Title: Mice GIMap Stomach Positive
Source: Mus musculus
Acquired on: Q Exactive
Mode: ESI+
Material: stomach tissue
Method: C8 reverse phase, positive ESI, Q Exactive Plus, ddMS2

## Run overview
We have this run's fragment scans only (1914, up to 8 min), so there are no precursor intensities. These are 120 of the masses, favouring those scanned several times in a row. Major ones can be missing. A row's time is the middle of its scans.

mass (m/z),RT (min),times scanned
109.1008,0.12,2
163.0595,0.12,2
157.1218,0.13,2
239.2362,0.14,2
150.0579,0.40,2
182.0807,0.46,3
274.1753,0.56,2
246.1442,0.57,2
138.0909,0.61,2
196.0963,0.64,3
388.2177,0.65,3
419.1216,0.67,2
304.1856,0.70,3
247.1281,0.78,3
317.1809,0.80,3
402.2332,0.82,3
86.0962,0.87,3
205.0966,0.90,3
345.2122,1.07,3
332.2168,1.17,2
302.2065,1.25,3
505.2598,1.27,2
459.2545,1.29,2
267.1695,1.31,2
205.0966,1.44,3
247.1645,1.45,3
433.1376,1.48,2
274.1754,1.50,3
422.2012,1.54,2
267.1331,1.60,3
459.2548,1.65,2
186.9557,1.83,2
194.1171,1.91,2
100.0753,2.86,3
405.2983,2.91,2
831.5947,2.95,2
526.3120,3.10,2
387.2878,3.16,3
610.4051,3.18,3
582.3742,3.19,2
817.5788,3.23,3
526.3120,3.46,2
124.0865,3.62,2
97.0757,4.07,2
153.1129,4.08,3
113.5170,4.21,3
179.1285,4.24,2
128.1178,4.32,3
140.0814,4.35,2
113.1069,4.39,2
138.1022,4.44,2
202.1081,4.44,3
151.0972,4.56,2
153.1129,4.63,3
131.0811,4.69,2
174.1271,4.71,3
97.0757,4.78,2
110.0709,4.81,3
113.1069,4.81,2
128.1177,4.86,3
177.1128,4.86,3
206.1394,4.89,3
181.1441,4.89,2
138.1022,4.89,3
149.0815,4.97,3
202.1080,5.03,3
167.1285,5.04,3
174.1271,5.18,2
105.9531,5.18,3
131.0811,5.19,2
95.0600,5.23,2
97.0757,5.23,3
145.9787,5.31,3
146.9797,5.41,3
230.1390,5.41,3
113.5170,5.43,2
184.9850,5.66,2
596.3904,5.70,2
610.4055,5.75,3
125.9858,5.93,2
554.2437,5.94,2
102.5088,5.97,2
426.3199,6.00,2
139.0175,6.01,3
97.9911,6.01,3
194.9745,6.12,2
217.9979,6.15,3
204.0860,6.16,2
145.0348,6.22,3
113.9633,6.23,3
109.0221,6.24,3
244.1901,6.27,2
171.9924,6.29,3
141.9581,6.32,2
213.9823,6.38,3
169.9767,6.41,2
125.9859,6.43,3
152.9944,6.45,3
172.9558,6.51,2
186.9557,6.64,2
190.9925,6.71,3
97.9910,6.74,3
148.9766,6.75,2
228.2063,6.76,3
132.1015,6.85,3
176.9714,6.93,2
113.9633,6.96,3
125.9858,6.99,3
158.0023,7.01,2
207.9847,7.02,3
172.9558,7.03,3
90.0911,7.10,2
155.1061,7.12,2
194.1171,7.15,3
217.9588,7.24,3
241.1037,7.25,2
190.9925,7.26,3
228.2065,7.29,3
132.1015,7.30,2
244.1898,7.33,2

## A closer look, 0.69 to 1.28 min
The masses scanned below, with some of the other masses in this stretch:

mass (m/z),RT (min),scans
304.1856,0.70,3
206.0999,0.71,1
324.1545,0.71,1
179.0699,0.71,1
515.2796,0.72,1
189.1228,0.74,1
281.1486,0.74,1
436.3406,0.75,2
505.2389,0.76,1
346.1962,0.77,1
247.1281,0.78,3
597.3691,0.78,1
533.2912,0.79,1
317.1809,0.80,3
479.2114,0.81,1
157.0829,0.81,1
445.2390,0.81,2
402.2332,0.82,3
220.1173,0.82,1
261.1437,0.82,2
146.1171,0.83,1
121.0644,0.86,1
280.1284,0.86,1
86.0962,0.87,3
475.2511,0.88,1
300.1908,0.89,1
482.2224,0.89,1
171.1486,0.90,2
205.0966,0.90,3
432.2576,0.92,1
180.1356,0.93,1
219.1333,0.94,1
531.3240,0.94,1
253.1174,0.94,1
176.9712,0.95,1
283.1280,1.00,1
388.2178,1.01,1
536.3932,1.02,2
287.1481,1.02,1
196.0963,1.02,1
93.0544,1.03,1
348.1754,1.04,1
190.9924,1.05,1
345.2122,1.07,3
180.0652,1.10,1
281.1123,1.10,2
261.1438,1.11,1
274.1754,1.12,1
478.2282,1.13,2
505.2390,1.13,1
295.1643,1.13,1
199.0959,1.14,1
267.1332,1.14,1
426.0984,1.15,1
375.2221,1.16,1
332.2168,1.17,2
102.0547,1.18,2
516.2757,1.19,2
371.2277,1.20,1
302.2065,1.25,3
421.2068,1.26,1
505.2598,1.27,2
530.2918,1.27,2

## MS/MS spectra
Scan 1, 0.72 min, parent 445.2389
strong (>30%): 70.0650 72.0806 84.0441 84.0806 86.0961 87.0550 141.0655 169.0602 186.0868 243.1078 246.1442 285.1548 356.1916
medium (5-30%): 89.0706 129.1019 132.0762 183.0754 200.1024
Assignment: Ion C18H33N6O7+, likely [M+H]+ of C18H32N6O7; structure open. Estimated probability 0.94. Class: Carboxylic acids and derivatives.
Peak formulas, by exact mass: 356.1916 C15H26N5O5+ (loss of C3H7NO2); 285.1548 C12H21N4O4+; 246.1442 C10H20N3O4+; 243.1078 C9H15N4O4+; 200.1024 C8H14N3O3+; 186.0868 C7H12N3O3+; 183.0754 C8H11N2O3+; 169.0602 C7H9N2O3+; 141.0655 C6H9N2O2+; 132.0762 C4H10N3O2+; 129.1019 C6H13N2O+; 89.0706 C3H9N2O+; 87.0550 C3H7N2O+; 86.0961 C5H12N+; 84.0806 C5H10N+; 84.0441 C4H6NO+; 72.0806 C4H10N+; 70.0650 C4H8N+
Ranked candidates for C18H32N6O7 [M+H]+: 0.15 CC(N)C(=O)NC(CC(N)=O)C(=O)NC(C(=O)NC(C)C(=O)NC(C)C(=O)O)C(C)C (in silico); 0.85 something else

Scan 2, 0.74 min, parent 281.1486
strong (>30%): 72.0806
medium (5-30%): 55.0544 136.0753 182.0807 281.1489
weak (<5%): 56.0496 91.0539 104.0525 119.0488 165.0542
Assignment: [M+H]+ of Val-Tyr (C14H20N2O4); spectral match. CC(C)C(N)C(=O)NC(Cc1ccc(O)cc1)C(=O)O.
Peak formulas, by exact mass: 281.1489 precursor; 182.0807 C9H12NO3+ from *NC(Cc1ccc(O)cc1)C(=O)O; 165.0542 C9H9O3+ from *C(Cc1ccc(O)cc1)C(=O)O; 136.0753 C8H10NO+ tyrosine immonium; 119.0488 C8H7O+; 91.0539 C7H7+ benzyl/tropylium; 72.0806 C4H10N+ valine immonium; 55.0544 C4H7+

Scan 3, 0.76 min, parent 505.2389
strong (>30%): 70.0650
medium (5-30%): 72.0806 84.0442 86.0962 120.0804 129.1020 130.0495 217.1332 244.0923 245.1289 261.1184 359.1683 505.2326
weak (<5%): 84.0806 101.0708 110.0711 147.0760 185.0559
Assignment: Ion C23H33N6O7+, likely [M+H]+ of C23H32N6O7; structure open. Estimated probability 0.99. Class: Polypeptides.
Peak formulas, by exact mass: 359.1683 C15H25N3O7+•; 261.1184 C9H17N4O5+; 244.0923 C9H14N3O5+; 217.1332 C13H17N2O+; 147.0760 C5H11N2O3+; 130.0495 C5H8NO3+; 129.1020 C6H13N2O+; 120.0804 C8H10N+; 86.0962 C5H12N+; 84.0806 C5H10N+; 84.0442 C4H6NO+; 72.0806 C4H10N+; 70.0650 C4H8N+
Ranked candidates for C23H32N6O7 [M+H]+: 0.22 NC(=O)CCC(NC(=O)C(CC(N)=O)NC(=O)C(Cc1ccccc1)NC(=O)C1CCCN1)C(=O)O (in silico); 0.78 something else

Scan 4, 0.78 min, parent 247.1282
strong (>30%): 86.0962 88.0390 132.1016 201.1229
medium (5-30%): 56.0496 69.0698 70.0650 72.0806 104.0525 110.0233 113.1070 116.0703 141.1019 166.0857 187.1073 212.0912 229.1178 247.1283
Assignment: C10H18N2O5, seen as [M+H]+. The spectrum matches aspartylleucine, CC(C)CC(NC(=O)C(N)CC(=O)O)C(=O)O (MSI level 2). Regioisomers cannot be ruled out by MS2. (Carboxylic acids and derivatives).
Peak formulas, by exact mass: 247.1283 precursor; 229.1178 C10H17N2O4+ (loss of H2O); 212.0912 C10H14NO4+ (loss of H2O + NH3); 201.1229 C9H17N2O3+ (loss of CH2O2); 187.1073 C8H15N2O3+ (loss of C2H4O2); 166.0857 C9H12NO2+; 141.1019 C7H13N2O+; 132.1016 C6H14NO2+; 116.0703 C5H10NO2+; 113.1070 C6H13N2+; 110.0233 C5H4NO2+; 88.0390 C3H6NO2+; 86.0962 C5H12N+; 72.0806 C4H10N+; 70.0650 C4H8N+; 69.0698 C5H9+; 56.0496 C3H6N+

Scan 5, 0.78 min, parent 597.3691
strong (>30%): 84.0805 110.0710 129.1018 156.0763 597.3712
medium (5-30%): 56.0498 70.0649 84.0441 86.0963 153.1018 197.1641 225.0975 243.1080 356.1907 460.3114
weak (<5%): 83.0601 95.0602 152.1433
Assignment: Ion C27H49N8O7+, likely [M+H]+ of C27H48N8O7; structure open. Estimated probability 0.99.
Peak formulas, by exact mass: 597.3712 precursor; 460.3114 C21H42N5O6+; 243.1080 C9H15N4O4+; 225.0975 C9H13N4O3+; 197.1641 C11H21N2O+; 156.0763 C6H10N3O2+; 153.1018 C8H13N2O+; 129.1018 C6H13N2O+; 110.0710 C5H8N3+; 86.0963 C5H12N+; 84.0805 C5H10N+; 84.0441 C4H6NO+; 70.0649 C4H8N+; 56.0498 C3H6N+

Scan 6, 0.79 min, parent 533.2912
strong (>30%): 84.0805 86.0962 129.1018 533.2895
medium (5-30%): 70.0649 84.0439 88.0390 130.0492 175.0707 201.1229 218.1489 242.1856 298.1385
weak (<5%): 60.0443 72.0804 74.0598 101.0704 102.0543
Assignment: Best ion formula, uncertain: C22H41N6O9+. This ion alone may not settle the call. Estimated probability 0.86.
Peak formulas, by exact mass: 533.2895 precursor; 298.1385 C13H20N3O5+; 242.1856 C12H24N3O2+; 218.1489 C9H20N3O3+; 201.1229 C9H17N2O3+; 175.0707 C6H11N2O4+; 130.0492 C5H8NO3+; 129.1018 C6H13N2O+; 88.0390 C3H6NO2+; 86.0962 C5H12N+; 84.0805 C5H10N+; 84.0439 C4H6NO+; 74.0598 C3H8NO+; 72.0804 C4H10N+; 70.0649 C4H8N+; 60.0443 C2H6NO+

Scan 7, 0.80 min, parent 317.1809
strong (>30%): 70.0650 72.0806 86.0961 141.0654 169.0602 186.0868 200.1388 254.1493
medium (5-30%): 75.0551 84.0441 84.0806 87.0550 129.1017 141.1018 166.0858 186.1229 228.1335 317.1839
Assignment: Ion C13H25N4O5+, likely [M+H]+ of C13H24N4O5; structure open. Estimated probability 0.94.
Peak formulas, by exact mass: 317.1839 precursor; 254.1493 C12H20N3O3+ (loss of CH5NO2); 228.1335 C10H18N3O3+ (loss of C3H7NO2); 200.1388 C9H18N3O2+; 186.1229 C8H16N3O2+; 186.0868 C7H12N3O3+; 169.0602 C7H9N2O3+; 166.0858 C9H12NO2+; 141.1018 C7H13N2O+; 141.0654 C6H9N2O2+; 129.1017 C6H13N2O+; 87.0550 C3H7N2O+; 86.0961 C5H12N+; 84.0806 C5H10N+; 84.0441 C4H6NO+; 75.0551 C2H7N2O+; 72.0806 C4H10N+; 70.0650 C4H8N+
Ranked candidates for C13H24N4O5 [M+H]+: 0.16 Ile-Asn-Ala, CCC(C)C(N)C(=O)NC(CC(N)=O)C(=O)NC(C)C(=O)O; 0.06 Leu-Asn-Ala, CC(C)CC(N)C(=O)NC(CC(N)=O)C(=O)NC(C)C(=O)O; 0.03 Gly-Gln-Ile, CCC(C)C(NC(=O)C(CCC(N)=O)NC(=O)CN)C(=O)O; 0.75 something else

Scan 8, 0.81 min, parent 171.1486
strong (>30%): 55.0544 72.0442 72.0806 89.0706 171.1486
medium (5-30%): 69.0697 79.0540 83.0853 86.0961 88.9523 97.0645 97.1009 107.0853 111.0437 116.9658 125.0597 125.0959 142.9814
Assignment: Ion C9H19N2O+, likely [M+H]+ of C9H18N2O; structure open. Estimated probability 0.98.
Peak formulas, by exact mass: 171.1486 precursor; 125.0959 C8H13O+ (loss of CH6N2); 107.0853 C8H11+; 97.1009 C7H13+ (loss of C2H6N2O); 97.0645 C6H9O+ (loss of C3H10N2); 89.0706 C3H9N2O+ (loss of C6H10); 86.0961 C5H12N+ (loss of C4H7NO); 83.0853 C6H11+ (loss of C3H8N2O); 79.0540 C6H7+; 72.0806 C4H10N+ (loss of C5H9NO); 72.0442 C3H6NO+ (loss of C6H13N); 69.0697 C5H9+; 55.0544 C4H7+
Ranked candidates for C9H18N2O [M+H]+: 0.24 3-Cyclohexyl-1,1-dimethylurea, CN(C)C(=O)NC1CCCCC1; 0.76 something else

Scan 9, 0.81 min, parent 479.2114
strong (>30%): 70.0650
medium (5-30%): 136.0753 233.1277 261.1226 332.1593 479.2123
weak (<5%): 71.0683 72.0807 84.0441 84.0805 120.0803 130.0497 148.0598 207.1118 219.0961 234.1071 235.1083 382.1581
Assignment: Ion C22H31N4O8+, likely [M+H]+ of C22H30N4O8; structure open. Estimated probability 1.00. Class: Polypeptides.
Peak formulas, by exact mass: 479.2123 precursor; 332.1593 C17H22N3O4+; 261.1226 C14H17N2O3+; 233.1277 C13H17N2O2+; 148.0598 C5H10NO4+; 136.0753 C8H10NO+; 72.0807 C4H10N+; 70.0650 C4H8N+
Ranked candidates for C22H30N4O8 [M+H]+: 0.21 CC(NC(=O)C(Cc1ccc(O)cc1)NC(=O)C1CCCN1)C(=O)NC(CCC(=O)O)C(=O)O (in silico); 0.79 something else

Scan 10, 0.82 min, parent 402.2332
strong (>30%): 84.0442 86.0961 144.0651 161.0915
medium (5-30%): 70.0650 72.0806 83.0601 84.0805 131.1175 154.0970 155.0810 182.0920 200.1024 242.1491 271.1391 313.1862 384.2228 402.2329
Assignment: Ion C17H32N5O6+, likely [M+H]+ of C17H31N5O6; structure open. Estimated probability 0.99. Class: Polypeptides.
Peak formulas, by exact mass: 402.2329 precursor; 384.2228 C17H30N5O5+ (loss of H2O); 313.1862 C14H25N4O4+ (loss of C3H7NO2); 271.1391 C11H19N4O4+; 242.1491 C11H20N3O3+; 200.1024 C8H14N3O3+; 182.0920 C8H12N3O2+; 161.0915 C6H13N2O3+; 155.0810 C7H11N2O2+; 154.0970 C7H12N3O+; 144.0651 C6H10NO3+; 131.1175 C6H15N2O+; 86.0961 C5H12N+; 84.0805 C5H10N+; 84.0442 C4H6NO+; 83.0601 C4H7N2+; 72.0806 C4H10N+; 70.0650 C4H8N+

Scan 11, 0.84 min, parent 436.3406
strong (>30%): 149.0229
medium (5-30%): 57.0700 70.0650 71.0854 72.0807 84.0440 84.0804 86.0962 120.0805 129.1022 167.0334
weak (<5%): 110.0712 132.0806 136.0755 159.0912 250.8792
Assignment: Ion C26H46NO4+, likely [M+NH4]+ of C26H42O4; structure open. Estimated probability 0.98.
Peak formulas, by exact mass: 167.0334 C8H7O4+; 149.0229 C8H5O3+; 71.0854 C5H11+; 57.0700 C4H9+

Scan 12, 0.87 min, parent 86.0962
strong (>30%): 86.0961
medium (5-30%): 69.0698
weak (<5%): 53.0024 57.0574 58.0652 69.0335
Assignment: Ion formula C5H12N+; adduct and structure open. Estimated probability 0.99.
Peak formulas, by exact mass: 86.0961 precursor; 69.0698 C5H9+ (loss of NH3); 58.0652 C3H8N+ (loss of C2H4)

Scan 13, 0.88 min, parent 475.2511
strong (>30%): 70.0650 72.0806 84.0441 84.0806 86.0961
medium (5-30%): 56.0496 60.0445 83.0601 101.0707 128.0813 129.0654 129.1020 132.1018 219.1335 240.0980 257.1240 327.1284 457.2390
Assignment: Ion C19H35N6O8+, likely [M+H]+ of C19H34N6O8; structure open. Estimated probability 0.98. Class: Polypeptides.
Peak formulas, by exact mass: 457.2390 C19H33N6O7+ (loss of H2O); 327.1284 C13H19N4O6+; 257.1240 C10H17N4O4+; 240.0980 C10H14N3O4+; 219.1335 C9H19N2O4+; 132.1018 C6H14NO2+; 129.1020 C6H13N2O+; 129.0654 C5H9N2O2+; 128.0813 C5H10N3O+; 101.0707 C4H9N2O+; 86.0961 C5H12N+; 84.0806 C5H10N+; 84.0441 C4H6NO+; 83.0601 C4H7N2+; 72.0806 C4H10N+; 70.0650 C4H8N+; 60.0445 C2H6NO+; 56.0496 C3H6N+
Ranked candidates for C19H34N6O8 [M+H]+: 0.11 CC(C)CC(NC(=O)C(CO)NC(=O)C(CCC(N)=O)NC(=O)C(N)CCC(N)=O)C(=O)O (in silico); 0.06 CCC(C)C(NC(=O)C(CO)NC(=O)C(CCC(N)=O)NC(=O)C(N)CCC(N)=O)C(=O)O (in silico); 0.83 something else

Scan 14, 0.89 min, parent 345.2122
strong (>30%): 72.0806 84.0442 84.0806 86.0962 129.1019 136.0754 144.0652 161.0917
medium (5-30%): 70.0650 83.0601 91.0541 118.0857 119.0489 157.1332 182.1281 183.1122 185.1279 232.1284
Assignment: Ion C15H29N4O5+, likely [M+H]+ of C15H28N4O5; structure open. Estimated probability 0.98.
Peak formulas, by exact mass: 232.1284 C9H18N3O4+; 185.1279 C9H17N2O2+; 183.1122 C9H15N2O2+; 182.1281 C9H16N3O+; 161.0917 C6H13N2O3+; 157.1332 C8H17N2O+; 144.0652 C6H10NO3+; 136.0754 C8H10NO+; 129.1019 C6H13N2O+; 119.0489 C8H7O+; 118.0857 C5H12NO2+; 91.0541 C7H7+; 86.0962 C5H12N+; 84.0806 C5H10N+; 84.0442 C4H6NO+; 83.0601 C4H7N2+; 72.0806 C4H10N+; 70.0650 C4H8N+

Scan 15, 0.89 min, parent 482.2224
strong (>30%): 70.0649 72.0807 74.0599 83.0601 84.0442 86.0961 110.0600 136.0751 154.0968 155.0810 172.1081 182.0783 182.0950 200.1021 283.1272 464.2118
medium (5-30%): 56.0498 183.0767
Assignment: Ion C21H32N5O8+, likely [M+H]+ of C21H31N5O8; structure open. Estimated probability 0.99. Class: Polypeptides.
Peak formulas, by exact mass: 464.2118 C21H30N5O7+ (loss of H2O); 283.1272 C13H19N2O5+; 200.1021 C8H14N3O3+; 183.0767 C8H11N2O3+; 182.0950 C13H12N+; 172.1081 C7H14N3O2+; 155.0810 C7H11N2O2+; 154.0968 C7H12N3O+; 136.0751 C8H10NO+; 110.0600 C6H8NO+; 86.0961 C5H12N+; 84.0442 C4H6NO+; 83.0601 C4H7N2+; 74.0599 C3H8NO+; 72.0807 C4H10N+; 70.0649 C4H8N+; 56.0498 C3H6N+
Ranked candidates for C21H31N5O8 [M+H]+: 0.23 CC(NC(=O)C(N)CCC(N)=O)C(=O)NC(C(=O)NC(Cc1ccc(O)cc1)C(=O)O)C(C)O (in silico); 0.77 something else

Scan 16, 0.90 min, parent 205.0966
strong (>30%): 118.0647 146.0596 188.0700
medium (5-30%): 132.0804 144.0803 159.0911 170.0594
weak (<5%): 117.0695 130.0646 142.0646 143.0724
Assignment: Neutral formula C11H12N2O2 ([M+H]+); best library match Tryptophan, SMILES NC(Cc1c[nH]c2ccccc12)C(=O)O. No standard was run, so an isomer is possible. Compound class: Organoheterocyclic compounds / Indoles and derivatives.
Peak formulas, by exact mass: 188.0700 C11H10NO2+ (loss of NH3); 170.0594 C11H8NO+ (loss of H2O + NH3); 159.0911 C10H11N2+ tryptophan immonium; 146.0596 C9H8NO+ (loss of C2H5NO); 144.0803 C10H10N+ (loss of CH3NO2); 142.0646 C10H8N+ (loss of CH5NO2); 132.0804 C9H10N+ from *Cc1c[nH]c2ccccc12; 130.0646 C9H8N+ indolylmethyl (quinolinium); 118.0647 C8H8N+ from *c1c[nH]c2ccccc12; 117.0695 C9H9+ (loss of C2H4N2O2)

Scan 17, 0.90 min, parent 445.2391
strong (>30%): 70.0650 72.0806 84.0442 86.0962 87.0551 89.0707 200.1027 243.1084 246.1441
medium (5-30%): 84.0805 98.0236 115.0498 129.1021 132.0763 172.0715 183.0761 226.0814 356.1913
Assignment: Ion C18H33N6O7+, likely [M+H]+ of C18H32N6O7; structure open. Estimated probability 0.97.
Peak formulas, by exact mass: 356.1913 C15H26N5O5+ (loss of C3H7NO2); 246.1441 C10H20N3O4+; 243.1084 C9H15N4O4+; 226.0814 C9H12N3O4+; 200.1027 C8H14N3O3+; 183.0761 C8H11N2O3+; 172.0715 C6H10N3O3+; 132.0763 C4H10N3O2+; 129.1021 C6H13N2O+; 115.0498 C4H7N2O2+; 98.0236 C4H4NO2+; 89.0707 C3H9N2O+; 87.0551 C3H7N2O+; 86.0962 C5H12N+; 84.0805 C5H10N+; 84.0442 C4H6NO+; 72.0806 C4H10N+; 70.0650 C4H8N+

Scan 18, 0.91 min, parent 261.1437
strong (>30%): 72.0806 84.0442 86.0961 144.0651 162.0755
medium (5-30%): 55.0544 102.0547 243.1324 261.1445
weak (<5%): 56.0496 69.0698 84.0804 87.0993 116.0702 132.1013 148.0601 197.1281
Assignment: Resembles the [M+H]+ spectrum of Val-Glu (CC(C)C(N)C(=O)NC(CCC(=O)O)C(=O)O, m/z 247.1288); the precursor differs by +CH2. So [M+H]+ of C11H20N2O5. Likely change: one more CH2 (methylated form or homolog). Treat the relationship as a lead only.
Peak formulas, by exact mass: 261.1445 precursor; 162.0755 C6H12NO4+ (loss of C5H9NO); 148.0601 C5H10NO4+; 144.0651 C6H10NO3+; 116.0702 C5H10NO2+; 102.0547 C4H8NO2+; 86.0961 C5H12N+; 84.0442 C4H6NO+; 72.0806 C4H10N+; 69.0698 C5H9+; 55.0544 C4H7+

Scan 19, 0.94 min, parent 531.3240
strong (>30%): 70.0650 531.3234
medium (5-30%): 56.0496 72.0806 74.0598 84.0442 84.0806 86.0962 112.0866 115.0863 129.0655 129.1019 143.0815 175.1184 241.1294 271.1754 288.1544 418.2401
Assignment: Ion C22H43N8O7+, likely [M+H]+ of C22H42N8O7; structure open. Estimated probability 0.90.
Peak formulas, by exact mass: 531.3234 precursor; 418.2401 C16H32N7O6+; 288.1544 C12H22N3O5+; 271.1754 C12H23N4O3+; 241.1294 C10H17N4O3+; 175.1184 C6H15N4O2+; 143.0815 C6H11N2O2+; 129.1019 C6H13N2O+; 129.0655 C5H9N2O2+; 115.0863 C5H11N2O+; 112.0866 C5H10N3+; 86.0962 C5H12N+; 84.0806 C5H10N+; 84.0442 C4H6NO+; 74.0598 C3H8NO+; 72.0806 C4H10N+; 70.0650 C4H8N+; 56.0496 C3H6N+
Ranked candidates for C22H42N8O7 [M+H]+: 0.08 CC(C)CC(NC(=O)C(CCCNC(=N)N)NC(=O)C(NC(=O)C(C)NC(=O)C(C)N)C(C)O)C(=O)O (in silico); 0.04 CCC(C)C(NC(=O)C(CCCNC(=N)N)NC(=O)C(NC(=O)C(C)NC(=O)C(C)N)C(C)O)C(=O)O (in silico); 0.88 something else

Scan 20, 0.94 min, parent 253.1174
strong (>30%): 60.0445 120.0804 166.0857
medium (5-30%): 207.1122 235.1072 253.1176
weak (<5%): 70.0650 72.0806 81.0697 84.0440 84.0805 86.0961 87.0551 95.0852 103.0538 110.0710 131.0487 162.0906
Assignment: Ser-phe, C12H16N2O4, [M+H]+, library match (level 2). SMILES NC(CO)C(=O)NC(Cc1ccccc1)C(=O)O. Belongs to Carboxylic acids and derivatives.
Peak formulas, by exact mass: 253.1176 precursor; 235.1072 C12H15N2O3+ (loss of H2O); 207.1122 C11H15N2O2+ (loss of CH2O2); 166.0857 C9H12NO2+ from *NC(Cc1ccccc1)C(=O)O; 162.0906 C10H12NO+ (loss of C2H5NO3); 131.0487 C9H7O+; 120.0804 C8H10N+ phenylalanine immonium; 95.0852 C7H11+; 87.0551 C3H7N2O+; 86.0961 C5H12N+; 84.0805 C5H10N+; 84.0440 C4H6NO+; 81.0697 C6H9+; 72.0806 C4H10N+; 70.0650 C4H8N+; 60.0445 C2H6NO+

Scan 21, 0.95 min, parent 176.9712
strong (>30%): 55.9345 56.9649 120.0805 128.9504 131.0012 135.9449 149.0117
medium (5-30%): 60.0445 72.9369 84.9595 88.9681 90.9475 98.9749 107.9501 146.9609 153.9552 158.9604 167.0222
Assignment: Likely inorganic or metal-containing ion. Estimated probability 0.80.

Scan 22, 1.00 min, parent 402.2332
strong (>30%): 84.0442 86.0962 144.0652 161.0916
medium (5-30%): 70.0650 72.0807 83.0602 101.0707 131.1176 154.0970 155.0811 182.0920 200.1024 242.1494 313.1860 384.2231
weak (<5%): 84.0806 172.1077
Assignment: Ion C17H32N5O6+, likely [M+H]+ of C17H31N5O6; structure open. Estimated probability 0.99. Class: Polypeptides.
Peak formulas, by exact mass: 384.2231 C17H30N5O5+ (loss of H2O); 313.1860 C14H25N4O4+ (loss of C3H7NO2); 242.1494 C11H20N3O3+; 200.1024 C8H14N3O3+; 182.0920 C8H12N3O2+; 172.1077 C7H14N3O2+; 161.0916 C6H13N2O3+; 155.0811 C7H11N2O2+; 154.0970 C7H12N3O+; 144.0652 C6H10NO3+; 131.1176 C6H15N2O+; 101.0707 C4H9N2O+; 86.0962 C5H12N+; 84.0806 C5H10N+; 84.0442 C4H6NO+; 83.0602 C4H7N2+; 72.0807 C4H10N+; 70.0650 C4H8N+

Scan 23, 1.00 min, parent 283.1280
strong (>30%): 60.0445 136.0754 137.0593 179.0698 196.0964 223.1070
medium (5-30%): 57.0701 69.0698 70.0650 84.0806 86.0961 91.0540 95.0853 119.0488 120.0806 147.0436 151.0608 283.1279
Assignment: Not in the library, but it fragments like Ser-Tyr (NC(CO)C(=O)NC(Cc1ccc(O)cc1)C(=O)O) offset by +14.0157 = +CH2. That gives C13H18N2O5 ([M+H]+). The link is tentative.
Peak formulas, by exact mass: 283.1279 precursor; 223.1070 C11H15N2O3+ (loss of C2H4O2); 196.0964 C10H14NO3+ (loss of C3H5NO2); 179.0698 C10H11O3+; 147.0436 C9H7O2+; 137.0593 C8H9O2+; 136.0754 C8H10NO+; 119.0488 C8H7O+; 60.0445 C2H6NO+

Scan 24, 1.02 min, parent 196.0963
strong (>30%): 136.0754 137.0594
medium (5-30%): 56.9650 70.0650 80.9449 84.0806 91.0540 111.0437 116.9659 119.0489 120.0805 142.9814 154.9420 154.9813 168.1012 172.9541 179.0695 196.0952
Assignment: Ion formula C10H14NO3+; adduct and structure open. Estimated probability 1.00.
Peak formulas, by exact mass: 196.0952 precursor; 179.0695 C10H11O3+ (loss of NH3); 168.1012 C9H14NO2+ (loss of CO); 137.0594 C8H9O2+ (loss of C2H5NO); 136.0754 C8H10NO+ (loss of C2H4O2); 120.0805 C8H10N+ (loss of C2H4O3); 119.0489 C8H7O+ (loss of C2H7NO2); 111.0437 C6H7O2+ (loss of C4H7NO); 91.0540 C7H7+; 84.0806 C5H10N+; 70.0650 C4H8N+
Ranked candidates for C10H13NO3 [M+H]+: 0.28 Tyrosine methyl ester, COC(=O)C(N)Cc1ccc(O)cc1; 0.72 something else

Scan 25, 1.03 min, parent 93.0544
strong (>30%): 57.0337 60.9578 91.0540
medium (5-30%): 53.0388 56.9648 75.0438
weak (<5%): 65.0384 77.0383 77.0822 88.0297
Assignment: Ion C3H9O3+, likely [M+H]+ of C3H8O3; structure open.

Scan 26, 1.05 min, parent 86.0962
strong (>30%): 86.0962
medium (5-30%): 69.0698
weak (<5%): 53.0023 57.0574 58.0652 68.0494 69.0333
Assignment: Ion formula C5H12N+; adduct and structure open. Possibly formed in the source. Estimated probability 1.00.
Peak formulas, by exact mass: 86.0962 precursor; 69.0698 C5H9+ (loss of NH3); 58.0652 C3H8N+ (loss of C2H4)

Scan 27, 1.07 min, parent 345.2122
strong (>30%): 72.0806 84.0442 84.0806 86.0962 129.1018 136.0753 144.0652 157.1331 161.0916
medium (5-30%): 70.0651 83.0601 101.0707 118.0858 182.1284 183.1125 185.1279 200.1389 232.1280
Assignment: Ion C15H29N4O5+, likely [M+H]+ of C15H28N4O5; structure open. Estimated probability 0.98.
Peak formulas, by exact mass: 232.1280 C9H18N3O4+; 200.1389 C9H18N3O2+; 185.1279 C9H17N2O2+; 183.1125 C9H15N2O2+; 182.1284 C9H16N3O+; 161.0916 C6H13N2O3+; 157.1331 C8H17N2O+; 144.0652 C6H10NO3+; 136.0753 C8H10NO+; 129.1018 C6H13N2O+; 118.0858 C5H12NO2+; 101.0707 C4H9N2O+; 86.0962 C5H12N+; 84.0806 C5H10N+; 84.0442 C4H6NO+; 83.0601 C4H7N2+; 72.0806 C4H10N+; 70.0651 C4H8N+

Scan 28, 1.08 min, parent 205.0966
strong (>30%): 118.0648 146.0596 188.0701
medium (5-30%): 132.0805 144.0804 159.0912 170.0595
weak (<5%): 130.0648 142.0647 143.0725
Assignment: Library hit: Tryptophan; C11H12N2O2; [M+H]+; NC(Cc1c[nH]c2ccccc12)C(=O)O. Class: Organoheterocyclic compounds > Indoles and derivatives.
Peak formulas, by exact mass: 188.0701 C11H10NO2+ (loss of NH3); 170.0595 C11H8NO+ (loss of H2O + NH3); 159.0912 C10H11N2+ tryptophan immonium; 146.0596 C9H8NO+ (loss of C2H5NO); 144.0804 C10H10N+ (loss of CH3NO2); 142.0647 C10H8N+ (loss of CH5NO2); 132.0805 C9H10N+ from *Cc1c[nH]c2ccccc12; 130.0648 C9H8N+ indolylmethyl (quinolinium); 118.0648 C8H8N+ from *c1c[nH]c2ccccc12

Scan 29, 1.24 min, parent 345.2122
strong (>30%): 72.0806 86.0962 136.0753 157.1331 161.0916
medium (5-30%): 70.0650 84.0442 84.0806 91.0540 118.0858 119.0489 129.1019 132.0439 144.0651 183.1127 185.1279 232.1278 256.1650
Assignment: Ion C15H29N4O5+, likely [M+H]+ of C15H28N4O5; structure open. Estimated probability 0.99.
Peak formulas, by exact mass: 256.1650 C12H22N3O3+ (loss of C3H7NO2); 232.1278 C9H18N3O4+; 185.1279 C9H17N2O2+; 183.1127 C9H15N2O2+; 161.0916 C6H13N2O3+; 157.1331 C8H17N2O+; 144.0651 C6H10NO3+; 136.0753 C8H10NO+; 132.0439 C8H6NO+; 129.1019 C6H13N2O+; 119.0489 C8H7O+; 118.0858 C5H12NO2+; 91.0540 C7H7+; 86.0962 C5H12N+; 84.0806 C5H10N+; 84.0442 C4H6NO+; 72.0806 C4H10N+; 70.0650 C4H8N+

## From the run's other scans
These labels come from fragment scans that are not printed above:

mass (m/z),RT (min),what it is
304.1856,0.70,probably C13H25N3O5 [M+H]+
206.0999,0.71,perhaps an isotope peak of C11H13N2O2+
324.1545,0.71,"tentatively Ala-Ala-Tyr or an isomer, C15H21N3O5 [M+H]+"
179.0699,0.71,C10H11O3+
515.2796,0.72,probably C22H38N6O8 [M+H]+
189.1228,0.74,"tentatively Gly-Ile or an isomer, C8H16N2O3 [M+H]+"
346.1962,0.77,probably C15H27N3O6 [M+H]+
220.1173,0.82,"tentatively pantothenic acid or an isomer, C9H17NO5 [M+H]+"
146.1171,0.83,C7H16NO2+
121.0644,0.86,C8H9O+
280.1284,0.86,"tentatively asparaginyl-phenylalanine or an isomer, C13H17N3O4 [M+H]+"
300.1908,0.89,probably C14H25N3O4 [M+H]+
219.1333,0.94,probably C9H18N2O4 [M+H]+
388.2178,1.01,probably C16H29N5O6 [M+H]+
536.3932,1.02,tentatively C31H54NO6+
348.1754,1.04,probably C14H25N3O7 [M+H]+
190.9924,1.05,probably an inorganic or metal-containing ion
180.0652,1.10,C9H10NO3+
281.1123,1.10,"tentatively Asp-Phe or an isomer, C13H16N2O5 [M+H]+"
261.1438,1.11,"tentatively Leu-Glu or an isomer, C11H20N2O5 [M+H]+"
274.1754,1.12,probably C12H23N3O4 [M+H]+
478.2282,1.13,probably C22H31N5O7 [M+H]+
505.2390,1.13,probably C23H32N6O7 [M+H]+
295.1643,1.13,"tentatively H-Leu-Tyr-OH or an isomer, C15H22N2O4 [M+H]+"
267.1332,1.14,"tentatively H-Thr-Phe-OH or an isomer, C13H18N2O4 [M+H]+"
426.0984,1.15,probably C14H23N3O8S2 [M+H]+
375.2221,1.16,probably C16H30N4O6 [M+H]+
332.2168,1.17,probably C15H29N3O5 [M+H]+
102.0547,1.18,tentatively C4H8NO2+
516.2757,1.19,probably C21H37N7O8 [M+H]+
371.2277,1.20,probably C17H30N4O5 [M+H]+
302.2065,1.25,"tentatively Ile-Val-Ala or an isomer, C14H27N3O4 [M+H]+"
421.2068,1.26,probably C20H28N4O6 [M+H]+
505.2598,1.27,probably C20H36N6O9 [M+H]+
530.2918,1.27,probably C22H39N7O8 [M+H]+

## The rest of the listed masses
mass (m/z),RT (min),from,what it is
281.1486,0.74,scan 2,"putatively Val-Tyr, C14H20N2O4 [M+H]+"
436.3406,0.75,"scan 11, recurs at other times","probably C26H42O4 [M+NH4]+ (perhaps background, or a peak's tail)"
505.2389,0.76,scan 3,probably C23H32N6O7 [M+H]+
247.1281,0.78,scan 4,"putatively aspartylleucine or an isomer, C10H18N2O5 [M+H]+"
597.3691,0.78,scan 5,probably C27H48N8O7 [M+H]+
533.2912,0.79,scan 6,tentatively C22H41N6O9+
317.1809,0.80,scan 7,probably C13H24N4O5 [M+H]+
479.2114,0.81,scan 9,probably C22H30N4O8 [M+H]+
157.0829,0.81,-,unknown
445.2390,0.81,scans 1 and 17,probably C18H32N6O7 [M+H]+
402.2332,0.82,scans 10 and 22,probably C17H31N5O6 [M+H]+
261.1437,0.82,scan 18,probably C11H20N2O5 [M+H]+
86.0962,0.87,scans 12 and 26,C5H12N+
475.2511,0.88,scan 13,probably C19H34N6O8 [M+H]+
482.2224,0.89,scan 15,probably C21H31N5O8 [M+H]+
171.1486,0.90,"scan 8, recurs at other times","probably C9H18N2O [M+H]+ (perhaps background, or a peak's tail)"
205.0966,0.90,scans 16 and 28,"putatively Tryptophan, C11H12N2O2 [M+H]+"
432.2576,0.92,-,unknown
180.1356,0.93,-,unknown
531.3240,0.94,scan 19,probably C22H42N8O7 [M+H]+
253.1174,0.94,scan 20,"putatively Ser-phe, C12H16N2O4 [M+H]+"
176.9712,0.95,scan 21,probably an inorganic or metal-containing ion
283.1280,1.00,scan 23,probably C13H18N2O5 [M+H]+
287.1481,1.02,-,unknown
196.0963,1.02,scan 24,C10H14NO3+
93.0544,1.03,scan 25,probably C3H8O3 [M+H]+
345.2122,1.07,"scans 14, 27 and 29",probably C15H28N4O5 [M+H]+
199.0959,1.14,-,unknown